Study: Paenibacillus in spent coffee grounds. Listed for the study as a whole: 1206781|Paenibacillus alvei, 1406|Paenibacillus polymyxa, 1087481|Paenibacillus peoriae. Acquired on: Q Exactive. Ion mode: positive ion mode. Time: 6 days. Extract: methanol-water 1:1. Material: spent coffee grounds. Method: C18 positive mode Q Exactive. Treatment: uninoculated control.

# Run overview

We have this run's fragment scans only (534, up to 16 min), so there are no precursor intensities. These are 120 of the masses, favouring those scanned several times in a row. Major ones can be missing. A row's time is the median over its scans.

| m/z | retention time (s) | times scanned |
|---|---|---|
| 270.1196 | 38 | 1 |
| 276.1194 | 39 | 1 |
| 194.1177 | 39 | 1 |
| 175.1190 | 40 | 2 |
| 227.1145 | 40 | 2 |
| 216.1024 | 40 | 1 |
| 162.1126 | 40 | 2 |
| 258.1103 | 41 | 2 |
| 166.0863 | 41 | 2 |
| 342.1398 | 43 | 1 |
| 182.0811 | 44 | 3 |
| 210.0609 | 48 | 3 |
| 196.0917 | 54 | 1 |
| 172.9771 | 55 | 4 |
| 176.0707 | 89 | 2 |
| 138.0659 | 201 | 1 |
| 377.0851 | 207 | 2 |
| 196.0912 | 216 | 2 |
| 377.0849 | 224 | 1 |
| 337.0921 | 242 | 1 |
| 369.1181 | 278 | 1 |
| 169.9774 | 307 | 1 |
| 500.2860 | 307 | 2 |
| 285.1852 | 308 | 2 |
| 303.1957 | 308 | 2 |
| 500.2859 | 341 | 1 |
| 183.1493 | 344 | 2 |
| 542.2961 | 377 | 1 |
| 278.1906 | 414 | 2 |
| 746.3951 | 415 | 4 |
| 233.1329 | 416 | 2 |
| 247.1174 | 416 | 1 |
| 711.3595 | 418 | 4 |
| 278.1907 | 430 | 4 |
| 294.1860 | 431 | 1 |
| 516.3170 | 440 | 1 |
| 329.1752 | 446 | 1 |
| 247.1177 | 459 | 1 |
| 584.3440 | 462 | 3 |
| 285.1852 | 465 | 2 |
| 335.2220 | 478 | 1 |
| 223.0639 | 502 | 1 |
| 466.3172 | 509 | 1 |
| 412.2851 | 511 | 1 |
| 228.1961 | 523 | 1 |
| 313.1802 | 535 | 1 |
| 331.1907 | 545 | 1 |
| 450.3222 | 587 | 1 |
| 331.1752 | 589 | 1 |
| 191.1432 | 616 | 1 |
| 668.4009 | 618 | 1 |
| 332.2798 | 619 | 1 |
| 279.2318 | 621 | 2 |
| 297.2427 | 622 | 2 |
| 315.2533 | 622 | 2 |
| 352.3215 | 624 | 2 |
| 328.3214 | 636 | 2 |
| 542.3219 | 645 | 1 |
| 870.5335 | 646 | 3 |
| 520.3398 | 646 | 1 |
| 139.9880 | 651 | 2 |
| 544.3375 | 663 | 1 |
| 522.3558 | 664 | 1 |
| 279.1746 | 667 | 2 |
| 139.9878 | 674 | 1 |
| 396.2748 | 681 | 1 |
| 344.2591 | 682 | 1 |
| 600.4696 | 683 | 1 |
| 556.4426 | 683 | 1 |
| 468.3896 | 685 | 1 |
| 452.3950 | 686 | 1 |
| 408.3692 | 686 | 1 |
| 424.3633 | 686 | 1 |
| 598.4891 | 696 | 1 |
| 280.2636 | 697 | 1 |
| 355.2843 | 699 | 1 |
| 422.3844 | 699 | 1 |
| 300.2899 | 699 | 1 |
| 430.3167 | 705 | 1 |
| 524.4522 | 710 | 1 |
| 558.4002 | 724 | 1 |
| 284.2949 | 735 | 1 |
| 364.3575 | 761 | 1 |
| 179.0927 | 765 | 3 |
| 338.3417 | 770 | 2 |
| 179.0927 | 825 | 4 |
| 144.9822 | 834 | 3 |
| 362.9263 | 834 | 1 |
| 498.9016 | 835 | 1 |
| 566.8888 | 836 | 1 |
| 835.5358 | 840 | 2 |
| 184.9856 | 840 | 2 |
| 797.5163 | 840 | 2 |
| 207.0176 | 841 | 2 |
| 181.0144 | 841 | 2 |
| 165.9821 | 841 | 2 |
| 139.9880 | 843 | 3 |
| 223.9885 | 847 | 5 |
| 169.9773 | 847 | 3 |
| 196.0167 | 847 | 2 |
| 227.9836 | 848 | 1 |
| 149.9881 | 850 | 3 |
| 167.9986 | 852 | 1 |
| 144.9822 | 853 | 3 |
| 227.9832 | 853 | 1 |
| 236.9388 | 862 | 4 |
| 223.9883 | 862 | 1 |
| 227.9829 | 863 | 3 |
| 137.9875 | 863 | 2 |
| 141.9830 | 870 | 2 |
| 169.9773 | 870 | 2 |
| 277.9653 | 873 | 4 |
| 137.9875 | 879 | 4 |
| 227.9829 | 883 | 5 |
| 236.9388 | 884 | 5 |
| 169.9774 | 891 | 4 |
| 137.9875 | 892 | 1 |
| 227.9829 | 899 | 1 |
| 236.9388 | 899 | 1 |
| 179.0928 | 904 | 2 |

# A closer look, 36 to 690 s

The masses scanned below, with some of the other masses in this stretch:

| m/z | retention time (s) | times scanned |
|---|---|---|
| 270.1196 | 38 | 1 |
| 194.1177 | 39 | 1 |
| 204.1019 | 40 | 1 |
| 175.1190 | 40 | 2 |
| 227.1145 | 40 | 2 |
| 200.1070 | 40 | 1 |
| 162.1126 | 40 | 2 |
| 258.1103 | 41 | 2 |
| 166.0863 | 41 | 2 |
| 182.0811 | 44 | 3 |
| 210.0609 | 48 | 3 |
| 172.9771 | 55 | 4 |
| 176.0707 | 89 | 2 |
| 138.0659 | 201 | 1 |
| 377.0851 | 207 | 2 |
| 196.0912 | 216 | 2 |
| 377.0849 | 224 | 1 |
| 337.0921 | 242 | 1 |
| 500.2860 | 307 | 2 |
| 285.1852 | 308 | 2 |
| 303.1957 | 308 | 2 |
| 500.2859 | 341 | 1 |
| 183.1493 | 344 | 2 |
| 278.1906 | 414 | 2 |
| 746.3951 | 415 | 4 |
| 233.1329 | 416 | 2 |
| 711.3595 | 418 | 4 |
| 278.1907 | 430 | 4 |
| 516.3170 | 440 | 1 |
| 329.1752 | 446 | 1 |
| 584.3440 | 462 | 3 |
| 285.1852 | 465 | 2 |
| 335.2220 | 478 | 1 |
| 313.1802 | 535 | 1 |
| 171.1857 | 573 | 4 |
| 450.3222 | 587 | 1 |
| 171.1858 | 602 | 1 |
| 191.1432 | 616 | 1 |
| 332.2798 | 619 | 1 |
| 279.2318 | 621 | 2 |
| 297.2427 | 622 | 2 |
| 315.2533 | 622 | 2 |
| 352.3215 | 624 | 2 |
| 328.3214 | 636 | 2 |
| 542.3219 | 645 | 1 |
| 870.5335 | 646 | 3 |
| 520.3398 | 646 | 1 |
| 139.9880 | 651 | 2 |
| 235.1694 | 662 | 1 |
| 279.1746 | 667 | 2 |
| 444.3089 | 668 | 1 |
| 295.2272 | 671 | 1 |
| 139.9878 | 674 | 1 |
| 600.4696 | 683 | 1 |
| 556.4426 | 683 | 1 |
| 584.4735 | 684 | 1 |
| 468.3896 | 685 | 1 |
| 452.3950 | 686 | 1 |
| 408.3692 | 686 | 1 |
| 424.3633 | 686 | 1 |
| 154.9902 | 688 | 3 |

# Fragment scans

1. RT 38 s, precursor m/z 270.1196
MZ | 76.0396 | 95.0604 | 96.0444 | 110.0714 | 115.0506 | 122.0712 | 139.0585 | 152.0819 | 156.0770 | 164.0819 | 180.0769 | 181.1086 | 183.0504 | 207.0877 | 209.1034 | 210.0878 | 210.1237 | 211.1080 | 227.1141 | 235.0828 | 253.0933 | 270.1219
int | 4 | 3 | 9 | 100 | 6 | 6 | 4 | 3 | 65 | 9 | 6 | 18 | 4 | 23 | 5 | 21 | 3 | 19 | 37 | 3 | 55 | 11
Ion C10H16N5O4+, likely [M+H]+ of C10H15N5O4; structure open. Class: Carboxylic acids and derivatives.
Annotated peaks: 270.1219 precursor; 253.0933 C10H13N4O4+ (loss of NH3); 227.1141 C9H15N4O3+ (loss of HNCO); 210.0878 C9H12N3O3+ (loss of CH4N2O); 209.1034 C9H13N4O2+ (loss of CH3NO2); 207.0877 C9H11N4O2+ (loss of CH5NO2); 181.1086 C8H13N4O+ (loss of C2H3NO3); 180.0769 C8H10N3O2+ (loss of C2H6N2O2); 164.0819 C8H10N3O+; 156.0770 C6H10N3O2+; 122.0712 C6H8N3+; 115.0506 C4H7N2O2+; 110.0714 C5H8N3+; 96.0444 C5H6NO+; 76.0396 C2H6NO2+
Possible structures for C10H15N5O4 [M+H]+ (probability): 0.23 NC(=O)NCCC(=O)NC(Cc1c[nH]cn1)C(=O)O (in silico); 0.77 none of these

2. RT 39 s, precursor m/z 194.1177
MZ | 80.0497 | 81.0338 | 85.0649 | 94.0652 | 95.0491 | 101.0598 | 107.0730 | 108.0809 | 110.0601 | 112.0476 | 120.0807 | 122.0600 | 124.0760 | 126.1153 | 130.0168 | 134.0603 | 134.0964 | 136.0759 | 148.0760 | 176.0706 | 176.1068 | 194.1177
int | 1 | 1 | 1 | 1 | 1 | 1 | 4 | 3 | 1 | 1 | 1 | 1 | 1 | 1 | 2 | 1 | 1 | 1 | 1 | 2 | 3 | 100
Composition C11H16NO2+; not identified further.
Annotated peaks: 194.1177 precursor; 176.1068 C11H14NO+ (loss of H2O); 148.0760 C9H10NO+ (loss of C2H6O); 136.0759 C8H10NO+ (loss of C3H6O); 134.0964 C9H12N+ (loss of C2H4O2); 134.0603 C8H8NO+ (loss of C3H8O); 124.0760 C7H10NO+ (loss of C4H6O); 122.0600 C7H8NO+ (loss of C4H8O); 120.0807 C8H10N+ (loss of C3H6O2); 110.0601 C6H8NO+ (loss of C5H8O); 108.0809 C7H10N+ (loss of C4H6O2); 107.0730 C7H9N+•; 101.0598 C5H9O2+ (loss of C6H7N); 95.0491 C6H7O+ (loss of C5H9NO); 94.0652 C6H8N+; 85.0649 C5H9O+; 81.0338 C5H5O+; 80.0497 C5H6N+

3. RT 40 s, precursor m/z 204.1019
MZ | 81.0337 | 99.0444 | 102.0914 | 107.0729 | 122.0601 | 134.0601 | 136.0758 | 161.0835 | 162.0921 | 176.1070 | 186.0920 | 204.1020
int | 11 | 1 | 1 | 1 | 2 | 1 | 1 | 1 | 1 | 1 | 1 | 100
Ion C12H14NO2+, likely [M+H]+ of C12H13NO2; structure open.
Annotated peaks: 204.1020 precursor; 186.0920 C12H12NO+ (loss of H2O); 176.1070 C11H14NO+ (loss of CO); 162.0921 C10H12NO+ (loss of C2H2O); 136.0758 C8H10NO+ (loss of C4H4O); 134.0601 C8H8NO+ (loss of C4H6O); 122.0601 C7H8NO+ (loss of C5H6O); 107.0729 C7H9N+•; 99.0444 C5H7O2+; 81.0337 C5H5O+

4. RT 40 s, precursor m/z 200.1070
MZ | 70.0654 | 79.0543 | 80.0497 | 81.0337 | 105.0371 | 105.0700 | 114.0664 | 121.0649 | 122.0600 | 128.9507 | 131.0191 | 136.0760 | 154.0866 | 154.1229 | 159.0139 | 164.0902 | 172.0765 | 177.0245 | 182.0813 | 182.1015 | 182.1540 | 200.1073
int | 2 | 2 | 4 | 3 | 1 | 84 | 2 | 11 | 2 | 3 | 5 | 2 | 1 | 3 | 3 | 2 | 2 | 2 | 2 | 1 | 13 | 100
Composition C13H14NO+; not identified further.
Annotated peaks: 200.1073 precursor; 121.0649 C8H9O+ (loss of C5H5N); 105.0700 C8H9+ (loss of C5H5NO); 80.0497 C5H6N+

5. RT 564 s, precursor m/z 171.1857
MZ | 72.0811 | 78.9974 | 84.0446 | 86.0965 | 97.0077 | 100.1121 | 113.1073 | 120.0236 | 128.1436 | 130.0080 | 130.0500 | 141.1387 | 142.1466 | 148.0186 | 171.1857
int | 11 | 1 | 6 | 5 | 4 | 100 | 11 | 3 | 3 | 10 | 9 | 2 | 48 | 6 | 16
Ion C10H23N2+, likely [M+H]+ of C10H22N2; structure open.
Annotated peaks: 171.1857 precursor; 113.1073 C6H13N2+ (loss of C4H10); 100.1121 C6H14N+ (loss of C4H9N); 86.0965 C5H12N+ (loss of C5H11N); 72.0811 C4H10N+ (loss of C6H13N)

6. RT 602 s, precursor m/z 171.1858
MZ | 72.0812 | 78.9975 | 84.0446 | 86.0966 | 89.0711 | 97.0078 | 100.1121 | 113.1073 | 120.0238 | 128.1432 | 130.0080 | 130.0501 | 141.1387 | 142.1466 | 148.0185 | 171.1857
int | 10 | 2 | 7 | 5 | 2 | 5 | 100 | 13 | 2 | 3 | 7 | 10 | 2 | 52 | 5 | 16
Ion C10H23N2+, likely [M+H]+ of C10H22N2; structure open.
Annotated peaks: 171.1857 precursor; 113.1073 C6H13N2+ (loss of C4H10); 100.1121 C6H14N+ (loss of C4H9N); 86.0966 C5H12N+ (loss of C5H11N); 72.0812 C4H10N+ (loss of C6H13N)
Possible structures for C10H22N2 [M+H]+ (probability): 0.17 N,N,N',N'-tetraethylethene-1,2-diamine, CCN(C=CN(CC)CC)CC; 0.83 none of these

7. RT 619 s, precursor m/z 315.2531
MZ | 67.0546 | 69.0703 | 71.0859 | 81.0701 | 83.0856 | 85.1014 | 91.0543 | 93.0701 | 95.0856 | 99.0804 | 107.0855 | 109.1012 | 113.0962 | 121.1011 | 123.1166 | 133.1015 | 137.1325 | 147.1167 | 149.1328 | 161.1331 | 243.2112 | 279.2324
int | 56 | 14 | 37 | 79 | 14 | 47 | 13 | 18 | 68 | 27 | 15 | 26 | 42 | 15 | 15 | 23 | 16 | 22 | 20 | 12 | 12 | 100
Ion C18H35O4+, likely [M+H]+ of C18H34O4; structure open. Class: Fatty Acyls.
Annotated peaks: 279.2324 C18H31O2+ (loss of 2 H2O); 243.2112 C18H27+; 161.1331 C12H17+; 149.1328 C11H17+; 147.1167 C11H15+; 137.1325 C10H17+; 133.1015 C10H13+; 123.1166 C9H15+; 121.1011 C9H13+; 113.0962 C7H13O+; 109.1012 C8H13+; 107.0855 C8H11+; 99.0804 C6H11O+; 95.0856 C7H11+; 93.0701 C7H9+; 91.0543 C7H7+; 85.1014 C6H13+; 83.0856 C6H11+; 81.0701 C6H9+; 71.0859 C5H11+; 69.0703 C5H9+; 67.0546 C5H7+

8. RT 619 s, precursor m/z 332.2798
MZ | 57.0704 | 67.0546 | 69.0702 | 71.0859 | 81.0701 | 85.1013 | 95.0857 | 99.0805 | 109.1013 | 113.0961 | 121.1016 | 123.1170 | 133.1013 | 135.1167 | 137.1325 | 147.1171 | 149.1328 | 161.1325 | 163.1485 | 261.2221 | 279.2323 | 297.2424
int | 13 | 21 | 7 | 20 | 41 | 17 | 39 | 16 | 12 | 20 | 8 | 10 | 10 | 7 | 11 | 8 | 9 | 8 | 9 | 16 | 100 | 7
Appears at about the same time as scan 7, and the two masses fit one molecule, C18H34O4, as [M+H]+ there and [M+NH4]+ here. So this ion is probably C18H38NO4+.
Annotated peaks: 297.2424 C18H33O3+ (loss of H2O + NH3); 279.2323 C18H31O2+ (loss of 2 H2O + NH3); 261.2221 C18H29O+; 163.1485 C12H19+; 161.1325 C12H17+; 149.1328 C11H17+; 147.1171 C11H15+; 137.1325 C10H17+; 135.1167 C10H15+; 133.1013 C10H13+; 123.1170 C9H15+; 121.1016 C9H13+; 113.0961 C7H13O+; 109.1013 C8H13+; 99.0805 C6H11O+; 95.0857 C7H11+; 85.1013 C6H13+; 81.0701 C6H9+; 71.0859 C5H11+; 69.0702 C5H9+; 67.0546 C5H7+; 57.0704 C4H9+

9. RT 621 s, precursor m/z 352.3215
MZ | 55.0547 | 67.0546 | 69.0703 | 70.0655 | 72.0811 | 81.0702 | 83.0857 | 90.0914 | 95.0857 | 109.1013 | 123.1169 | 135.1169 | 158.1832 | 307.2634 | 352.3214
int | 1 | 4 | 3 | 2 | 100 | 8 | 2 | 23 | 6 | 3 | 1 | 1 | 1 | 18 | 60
Tentatively 2-(dimethylamino)ethyl (9Z,12Z)-octadeca-9,12-dienoate, CCCCCC=CCC=CCCCCCCCC(=O)OCCN(C)C or a related isomer (C22H41NO2, [M+H]+).
Annotated peaks: 352.3214 precursor; 307.2634 C20H35O2+ (loss of C2H7N); 95.0857 C7H11+; 90.0914 C4H12NO+; 81.0702 C6H9+; 72.0811 C4H10N+

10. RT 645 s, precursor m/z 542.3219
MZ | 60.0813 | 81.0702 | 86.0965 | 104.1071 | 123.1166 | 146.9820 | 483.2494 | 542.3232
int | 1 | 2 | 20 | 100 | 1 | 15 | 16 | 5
Ion C26H50NNaO7P+, likely [M+Na]+ of C26H50NO7P; structure open. Class: Glycerophospholipids.
Annotated peaks: 542.3232 precursor; 483.2494 C23H41NaO7P+ (loss of C3H9N); 146.9820 C2H5NaO4P+; 104.1071 C5H14NO+; 86.0965 C5H12N+

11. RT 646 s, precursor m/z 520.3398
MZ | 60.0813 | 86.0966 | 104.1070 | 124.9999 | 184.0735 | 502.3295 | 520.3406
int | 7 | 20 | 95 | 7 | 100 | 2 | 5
Appears at about the same time as scan 10, and the two masses fit one molecule, C26H50NO7P, as [M+Na]+ there and [M+H]+ here. lysophosphatidylcholine; LPC 18:2; C26H50NO7P; [M+H]+.
Annotated peaks: 520.3406 precursor; 184.0735 C5H15NO4P+; 124.9999 C2H6O4P+; 104.1070 C5H14NO+; 86.0966 C5H12N+; 60.0813 C3H10N+

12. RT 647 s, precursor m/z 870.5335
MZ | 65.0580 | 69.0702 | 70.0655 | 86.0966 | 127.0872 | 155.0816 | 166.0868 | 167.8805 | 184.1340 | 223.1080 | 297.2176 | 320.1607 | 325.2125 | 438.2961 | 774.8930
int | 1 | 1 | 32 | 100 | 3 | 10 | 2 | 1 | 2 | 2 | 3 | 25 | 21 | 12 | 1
Tentative composition C45H72N7O10+.
Annotated peaks: 438.2961 C23H40N3O5+; 320.1607 C16H22N3O4+; 155.0816 C7H11N2O2+; 86.0966 C5H12N+; 70.0655 C4H8N+

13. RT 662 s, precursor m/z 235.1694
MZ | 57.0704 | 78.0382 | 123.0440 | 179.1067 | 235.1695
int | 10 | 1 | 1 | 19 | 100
Likely 3,5-Ditert-butyl-4-hydroxybenzaldehyde, CC(C)(C)c1cc(C=O)cc(C(C)(C)C)c1O (C15H22O2, [M+H]+).
Annotated peaks: 235.1695 precursor; 179.1067 C11H15O2+ from *c1cc(C=O)cc(C(C)(C)C)c1O; 123.0440 C7H7O2+; 57.0704 C4H9+ from *C(C)(C)C
Possible structures for C15H22O2 [M+H]+ (probability): 0.88 3,5-Ditert-butyl-4-hydroxybenzaldehyde, CC(C)(C)c1cc(C=O)cc(C(C)(C)C)c1O; 0.06 3,5-Di-tert-butylsalicylaldehyde, CC(C)(C)c1cc(C=O)c(O)c(C(C)(C)C)c1; 0.06 none of these

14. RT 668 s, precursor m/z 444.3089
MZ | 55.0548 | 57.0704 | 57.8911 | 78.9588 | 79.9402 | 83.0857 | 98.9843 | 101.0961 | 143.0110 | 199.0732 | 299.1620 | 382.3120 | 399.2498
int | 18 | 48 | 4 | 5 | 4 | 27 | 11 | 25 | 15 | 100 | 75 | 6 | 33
Ion C20H47NO7P+, likely [M+NH4]+ of C20H43O7P; structure open. Class: Organic phosphoric acids and derivatives.
Annotated peaks: 399.2498 C18H40O7P+ (loss of C2H7N); 299.1620 C12H28O6P+; 199.0732 C6H16O5P+; 143.0110 C2H8O5P+; 101.0961 C6H13O+; 98.9843 H4O4P+; 83.0857 C6H11+; 78.9588 O3P+; 57.0704 C4H9+; 55.0548 C4H7+

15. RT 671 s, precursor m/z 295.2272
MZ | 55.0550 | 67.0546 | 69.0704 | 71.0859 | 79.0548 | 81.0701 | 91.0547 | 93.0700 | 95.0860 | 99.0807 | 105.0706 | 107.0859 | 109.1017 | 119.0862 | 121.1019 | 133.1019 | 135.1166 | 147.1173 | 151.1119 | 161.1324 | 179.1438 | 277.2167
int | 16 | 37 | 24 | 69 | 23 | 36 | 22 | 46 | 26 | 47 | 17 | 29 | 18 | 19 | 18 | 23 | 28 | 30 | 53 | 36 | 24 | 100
Composition C18H31O3+; not identified further.
Annotated peaks: 277.2167 C18H29O2+ (loss of H2O); 179.1438 C12H19O+; 161.1324 C12H17+; 151.1119 C10H15O+; 147.1173 C11H15+; 135.1166 C10H15+; 133.1019 C10H13+; 121.1019 C9H13+; 119.0862 C9H11+; 109.1017 C8H13+; 107.0859 C8H11+; 105.0706 C8H9+; 99.0807 C6H11O+; 95.0860 C7H11+; 93.0700 C7H9+; 91.0547 C7H7+; 81.0701 C6H9+; 79.0548 C6H7+; 71.0859 C5H11+; 69.0704 C5H9+; 67.0546 C5H7+; 55.0550 C4H7+

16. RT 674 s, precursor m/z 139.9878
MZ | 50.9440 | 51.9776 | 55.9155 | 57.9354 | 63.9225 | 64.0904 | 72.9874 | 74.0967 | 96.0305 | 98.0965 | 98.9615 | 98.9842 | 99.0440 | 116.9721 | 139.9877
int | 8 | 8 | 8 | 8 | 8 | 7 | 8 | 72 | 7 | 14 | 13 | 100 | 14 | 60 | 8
Reads as inorganic or metal-containing ion.

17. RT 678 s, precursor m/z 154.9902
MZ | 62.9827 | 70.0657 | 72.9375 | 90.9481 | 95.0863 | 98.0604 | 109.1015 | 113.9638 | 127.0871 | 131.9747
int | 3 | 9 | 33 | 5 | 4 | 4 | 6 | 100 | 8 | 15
Reads as inorganic or metal-containing ion.

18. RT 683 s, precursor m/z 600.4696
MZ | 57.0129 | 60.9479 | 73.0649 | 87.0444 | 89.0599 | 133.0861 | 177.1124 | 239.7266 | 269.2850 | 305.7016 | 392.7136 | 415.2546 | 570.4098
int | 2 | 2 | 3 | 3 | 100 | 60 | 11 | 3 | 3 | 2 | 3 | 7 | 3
Likely Polidocanol, CCCCCCCCCCCCOCCOCCOCCOCCOCCOCCOCCOCCOCCO or a close isomer (C30H62O10, [M+NH4]+). Class: Organooxygen compounds.
Annotated peaks: 415.2546 C18H39O10+; 177.1124 C8H17O4+; 133.0861 C6H13O3+; 89.0599 C4H9O2+

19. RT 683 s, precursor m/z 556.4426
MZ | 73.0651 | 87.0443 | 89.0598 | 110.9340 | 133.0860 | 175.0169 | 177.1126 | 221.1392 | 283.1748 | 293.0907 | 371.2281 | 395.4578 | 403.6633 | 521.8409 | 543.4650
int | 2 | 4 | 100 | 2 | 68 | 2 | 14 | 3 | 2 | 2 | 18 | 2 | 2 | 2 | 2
Likely Octaethylene glycol monododecyl ether, CCCCCCCCCCCCOCCOCCOCCOCCOCCOCCOCCOCCO or a close isomer (C28H58O9, [M+NH4]+). Class: Organooxygen compounds.
Annotated peaks: 371.2281 C16H35O9+; 177.1126 C8H17O4+; 133.0860 C6H13O3+; 89.0598 C4H9O2+; 87.0443 C4H7O2+

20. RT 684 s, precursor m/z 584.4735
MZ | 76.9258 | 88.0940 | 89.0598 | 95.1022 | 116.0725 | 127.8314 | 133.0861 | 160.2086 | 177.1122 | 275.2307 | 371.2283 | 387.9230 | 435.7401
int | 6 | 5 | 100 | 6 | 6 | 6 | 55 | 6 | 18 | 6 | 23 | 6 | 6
Tentatively CCCCCCCCCCCCCCOCCOCCOCCOCCOCCOCCOCCOCCO or a related isomer (C30H62O9, [M+NH4]+). Class: Organooxygen compounds.
Annotated peaks: 371.2283 C16H35O9+; 177.1122 C8H17O4+; 133.0861 C6H13O3+; 89.0598 C4H9O2+

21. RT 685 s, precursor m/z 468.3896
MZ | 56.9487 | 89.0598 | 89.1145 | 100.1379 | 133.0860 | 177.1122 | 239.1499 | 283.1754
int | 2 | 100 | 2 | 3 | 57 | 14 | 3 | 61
Ion C24H54NO7+, likely [M+NH4]+ of C24H50O7; structure open. Class: Organooxygen compounds.
Annotated peaks: 283.1754 C12H27O7+
Possible structures for C24H50O7 [M+NH4]+ (probability): 0.15 Hexaethylene glycol monododecyl ether, CCCCCCCCCCCCOCCOCCOCCOCCOCCOCCO; 0.05 CCCCCCCCCCC(C)OCCOCCOCCOCCOCCOCCO (in silico); 0.04 CCCCCCCC(CCCC)OCCOCCOCCOCCOCCOCCO; 0.76 none of these

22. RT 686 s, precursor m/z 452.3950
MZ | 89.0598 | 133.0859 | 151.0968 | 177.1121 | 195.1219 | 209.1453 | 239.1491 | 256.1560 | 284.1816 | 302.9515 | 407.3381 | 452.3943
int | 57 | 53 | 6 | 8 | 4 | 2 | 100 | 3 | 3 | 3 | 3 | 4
Likely CCCCCCCCCCCCCCOCCOCCOCCOCCOCCO or a close isomer (C24H50O6, [M+NH4]+). Class: Organooxygen compounds.
Annotated peaks: 452.3943 precursor; 239.1491 C10H23O6+; 195.1219 C8H19O5+; 151.0968 C6H15O4+

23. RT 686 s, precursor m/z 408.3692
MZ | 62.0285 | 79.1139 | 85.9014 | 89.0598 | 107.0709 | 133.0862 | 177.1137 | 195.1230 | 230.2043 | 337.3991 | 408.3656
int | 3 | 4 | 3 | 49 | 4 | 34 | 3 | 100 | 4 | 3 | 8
Ion C22H50NO5+, likely [M+NH4]+ of C22H46O5; structure open.
Annotated peaks: 408.3656 precursor; 195.1230 C8H19O5+; 107.0709 C4H11O3+
Possible structures for C22H46O5 [M+NH4]+ (probability): 0.30 2-[2-[2-(2-tetradecoxyethoxy)ethoxy]ethoxy]ethanol, CCCCCCCCCCCCCCOCCOCCOCCOCCO; 0.03 CCCCCCCCCCCCC(C)OCCOCCOCCOCCO (in silico); 0.67 none of these

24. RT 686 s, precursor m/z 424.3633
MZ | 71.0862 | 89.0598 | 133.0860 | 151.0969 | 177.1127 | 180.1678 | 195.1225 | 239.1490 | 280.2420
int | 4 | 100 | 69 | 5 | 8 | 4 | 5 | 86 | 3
Likely Laureth-5, CCCCCCCCCCCCOCCOCCOCCOCCOCCO or a close isomer (C22H46O6, [M+NH4]+). Class: Organooxygen compounds.
Annotated peaks: 239.1490 C10H23O6+; 195.1225 C8H19O5+; 151.0969 C6H15O4+
Possible structures for C22H46O6 [M+NH4]+ (probability): 0.49 Laureth-5, CCCCCCCCCCCCOCCOCCOCCOCCOCCO; 0.17 CCCCCCCCCCC(C)OCCOCCOCCOCCOCCO; 0.09 CCCCCCCCCC(CC)OCCOCCOCCOCCOCCO; 0.04 CCCCCCCC(CCCC)OCCOCCOCCOCCOCCO; 0.21 none of these

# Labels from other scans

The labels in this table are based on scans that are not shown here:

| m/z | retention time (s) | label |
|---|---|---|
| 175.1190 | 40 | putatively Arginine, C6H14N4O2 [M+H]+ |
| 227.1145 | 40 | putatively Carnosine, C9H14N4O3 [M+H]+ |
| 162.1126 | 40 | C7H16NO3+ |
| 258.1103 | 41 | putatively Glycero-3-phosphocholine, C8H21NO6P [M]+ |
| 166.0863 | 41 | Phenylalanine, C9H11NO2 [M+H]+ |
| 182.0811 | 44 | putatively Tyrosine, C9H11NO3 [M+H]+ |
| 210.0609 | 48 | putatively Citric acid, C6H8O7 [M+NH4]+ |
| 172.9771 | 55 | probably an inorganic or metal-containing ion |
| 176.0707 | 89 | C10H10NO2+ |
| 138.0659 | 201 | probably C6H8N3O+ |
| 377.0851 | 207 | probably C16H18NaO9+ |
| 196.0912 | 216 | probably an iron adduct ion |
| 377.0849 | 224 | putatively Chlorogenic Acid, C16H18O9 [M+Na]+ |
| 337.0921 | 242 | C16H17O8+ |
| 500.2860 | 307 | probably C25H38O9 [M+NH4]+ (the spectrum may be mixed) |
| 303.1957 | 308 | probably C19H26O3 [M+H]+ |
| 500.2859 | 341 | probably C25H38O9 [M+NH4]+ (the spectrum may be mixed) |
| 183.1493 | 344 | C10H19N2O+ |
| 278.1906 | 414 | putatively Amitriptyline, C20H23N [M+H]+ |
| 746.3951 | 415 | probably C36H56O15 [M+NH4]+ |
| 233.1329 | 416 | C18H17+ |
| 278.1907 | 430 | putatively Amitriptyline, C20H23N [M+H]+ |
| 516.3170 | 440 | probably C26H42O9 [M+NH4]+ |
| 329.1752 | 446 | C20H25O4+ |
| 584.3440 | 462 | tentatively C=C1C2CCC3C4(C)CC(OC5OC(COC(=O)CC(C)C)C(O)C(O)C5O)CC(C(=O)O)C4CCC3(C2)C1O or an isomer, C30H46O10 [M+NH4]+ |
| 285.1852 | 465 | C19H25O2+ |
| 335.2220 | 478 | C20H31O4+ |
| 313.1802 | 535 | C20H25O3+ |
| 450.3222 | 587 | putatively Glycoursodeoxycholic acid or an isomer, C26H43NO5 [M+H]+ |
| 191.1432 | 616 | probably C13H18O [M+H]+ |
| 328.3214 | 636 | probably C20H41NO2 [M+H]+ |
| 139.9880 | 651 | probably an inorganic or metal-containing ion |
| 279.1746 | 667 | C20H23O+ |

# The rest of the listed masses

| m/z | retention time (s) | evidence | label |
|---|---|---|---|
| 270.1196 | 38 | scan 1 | probably C10H15N5O4 [M+H]+ |
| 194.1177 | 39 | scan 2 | C11H16NO2+ |
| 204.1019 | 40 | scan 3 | probably C12H13NO2 [M+H]+ |
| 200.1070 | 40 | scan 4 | C13H14NO+ |
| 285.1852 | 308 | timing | probably [M+H-H2O]+ of the molecule that gives 303.1957 (C19H26O3) |
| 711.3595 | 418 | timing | probably [M+H-H2O]+ of the molecule that gives 746.3951 (C36H56O15) |
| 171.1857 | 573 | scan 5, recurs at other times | probably C10H22N2 [M+H]+ (perhaps background, or a peak's tail) |
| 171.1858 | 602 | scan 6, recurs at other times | probably C10H22N2 [M+H]+ (perhaps background, or a peak's tail) |
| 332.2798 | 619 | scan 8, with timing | probably [M+NH4]+ of the molecule that gives 315.2533 (C18H34O4) |
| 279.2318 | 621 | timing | probably [M+H-2H2O]+ of the molecule that gives 315.2533 (C18H34O4) |
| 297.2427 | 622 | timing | probably [M+H-H2O]+ of the molecule that gives 315.2533 (C18H34O4) |
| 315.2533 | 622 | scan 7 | probably C18H34O4 [M+H]+ |
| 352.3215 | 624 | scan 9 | tentatively 2-(dimethylamino)ethyl (9Z,12Z)-octadeca-9,12-dienoate or an isomer, C22H41NO2 [M+H]+ |
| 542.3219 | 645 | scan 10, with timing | probably [M+Na]+ of the molecule that gives 520.3398 (LPC 18:2) |
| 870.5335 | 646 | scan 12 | tentatively C45H72N7O10+ |
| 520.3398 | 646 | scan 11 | LPC 18:2, C26H50NO7P [M+H]+ |
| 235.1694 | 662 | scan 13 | likely 3,5-Ditert-butyl-4-hydroxybenzaldehyde, C15H22O2 [M+H]+, usually a lab contaminant |
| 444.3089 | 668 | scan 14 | probably C20H43O7P [M+NH4]+ |
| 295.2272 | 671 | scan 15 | C18H31O3+ |
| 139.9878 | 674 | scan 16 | probably an inorganic or metal-containing ion |
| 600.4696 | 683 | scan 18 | likely Polidocanol or an isomer, C30H62O10 [M+NH4]+, usually a lab contaminant |
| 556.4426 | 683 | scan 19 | likely Octaethylene glycol monododecyl ether or an isomer, C28H58O9 [M+NH4]+, usually a lab contaminant |
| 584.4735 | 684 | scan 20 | tentatively CCCCCCCCCCCCCCOCCOCCOCCOCCOCCOCCOCCOCCO or an isomer, C30H62O9 [M+NH4]+, usually a lab contaminant |
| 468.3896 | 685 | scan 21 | probably C24H50O7 [M+NH4]+, in a PEG-type series, so probably a contaminant |
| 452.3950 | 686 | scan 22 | likely CCCCCCCCCCCCCCOCCOCCOCCOCCOCCO or an isomer, C24H50O6 [M+NH4]+, usually a lab contaminant |
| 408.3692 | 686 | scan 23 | probably C22H46O5 [M+NH4]+ |
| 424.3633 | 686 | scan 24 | likely Laureth-5 or an isomer, C22H46O6 [M+NH4]+, usually a lab contaminant |
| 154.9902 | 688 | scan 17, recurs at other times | probably an inorganic or metal-containing ion (perhaps background, or a peak's tail) |

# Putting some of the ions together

- At 308 s, 2 masses probably come from one molecule, C19H26O3: 303.1957 [M+H]+ and 285.1852 [M+H-H2O]+.
- At 415 s, 2 masses probably come from one molecule, C36H56O15: 746.3951 [M+NH4]+ and 711.3595 [M+H-H2O]+.
- At 622 s, 4 masses probably come from one molecule, C18H34O4: 315.2533 [M+H]+, 332.2798 [M+NH4]+, 297.2427 [M+H-H2O]+ and 279.2318 [M+H-2H2O]+.
- At 646 s, 2 masses probably come from one molecule, LPC 18:2 (C26H50NO7P): 520.3398 [M+H]+ and 542.3219 [M+Na]+.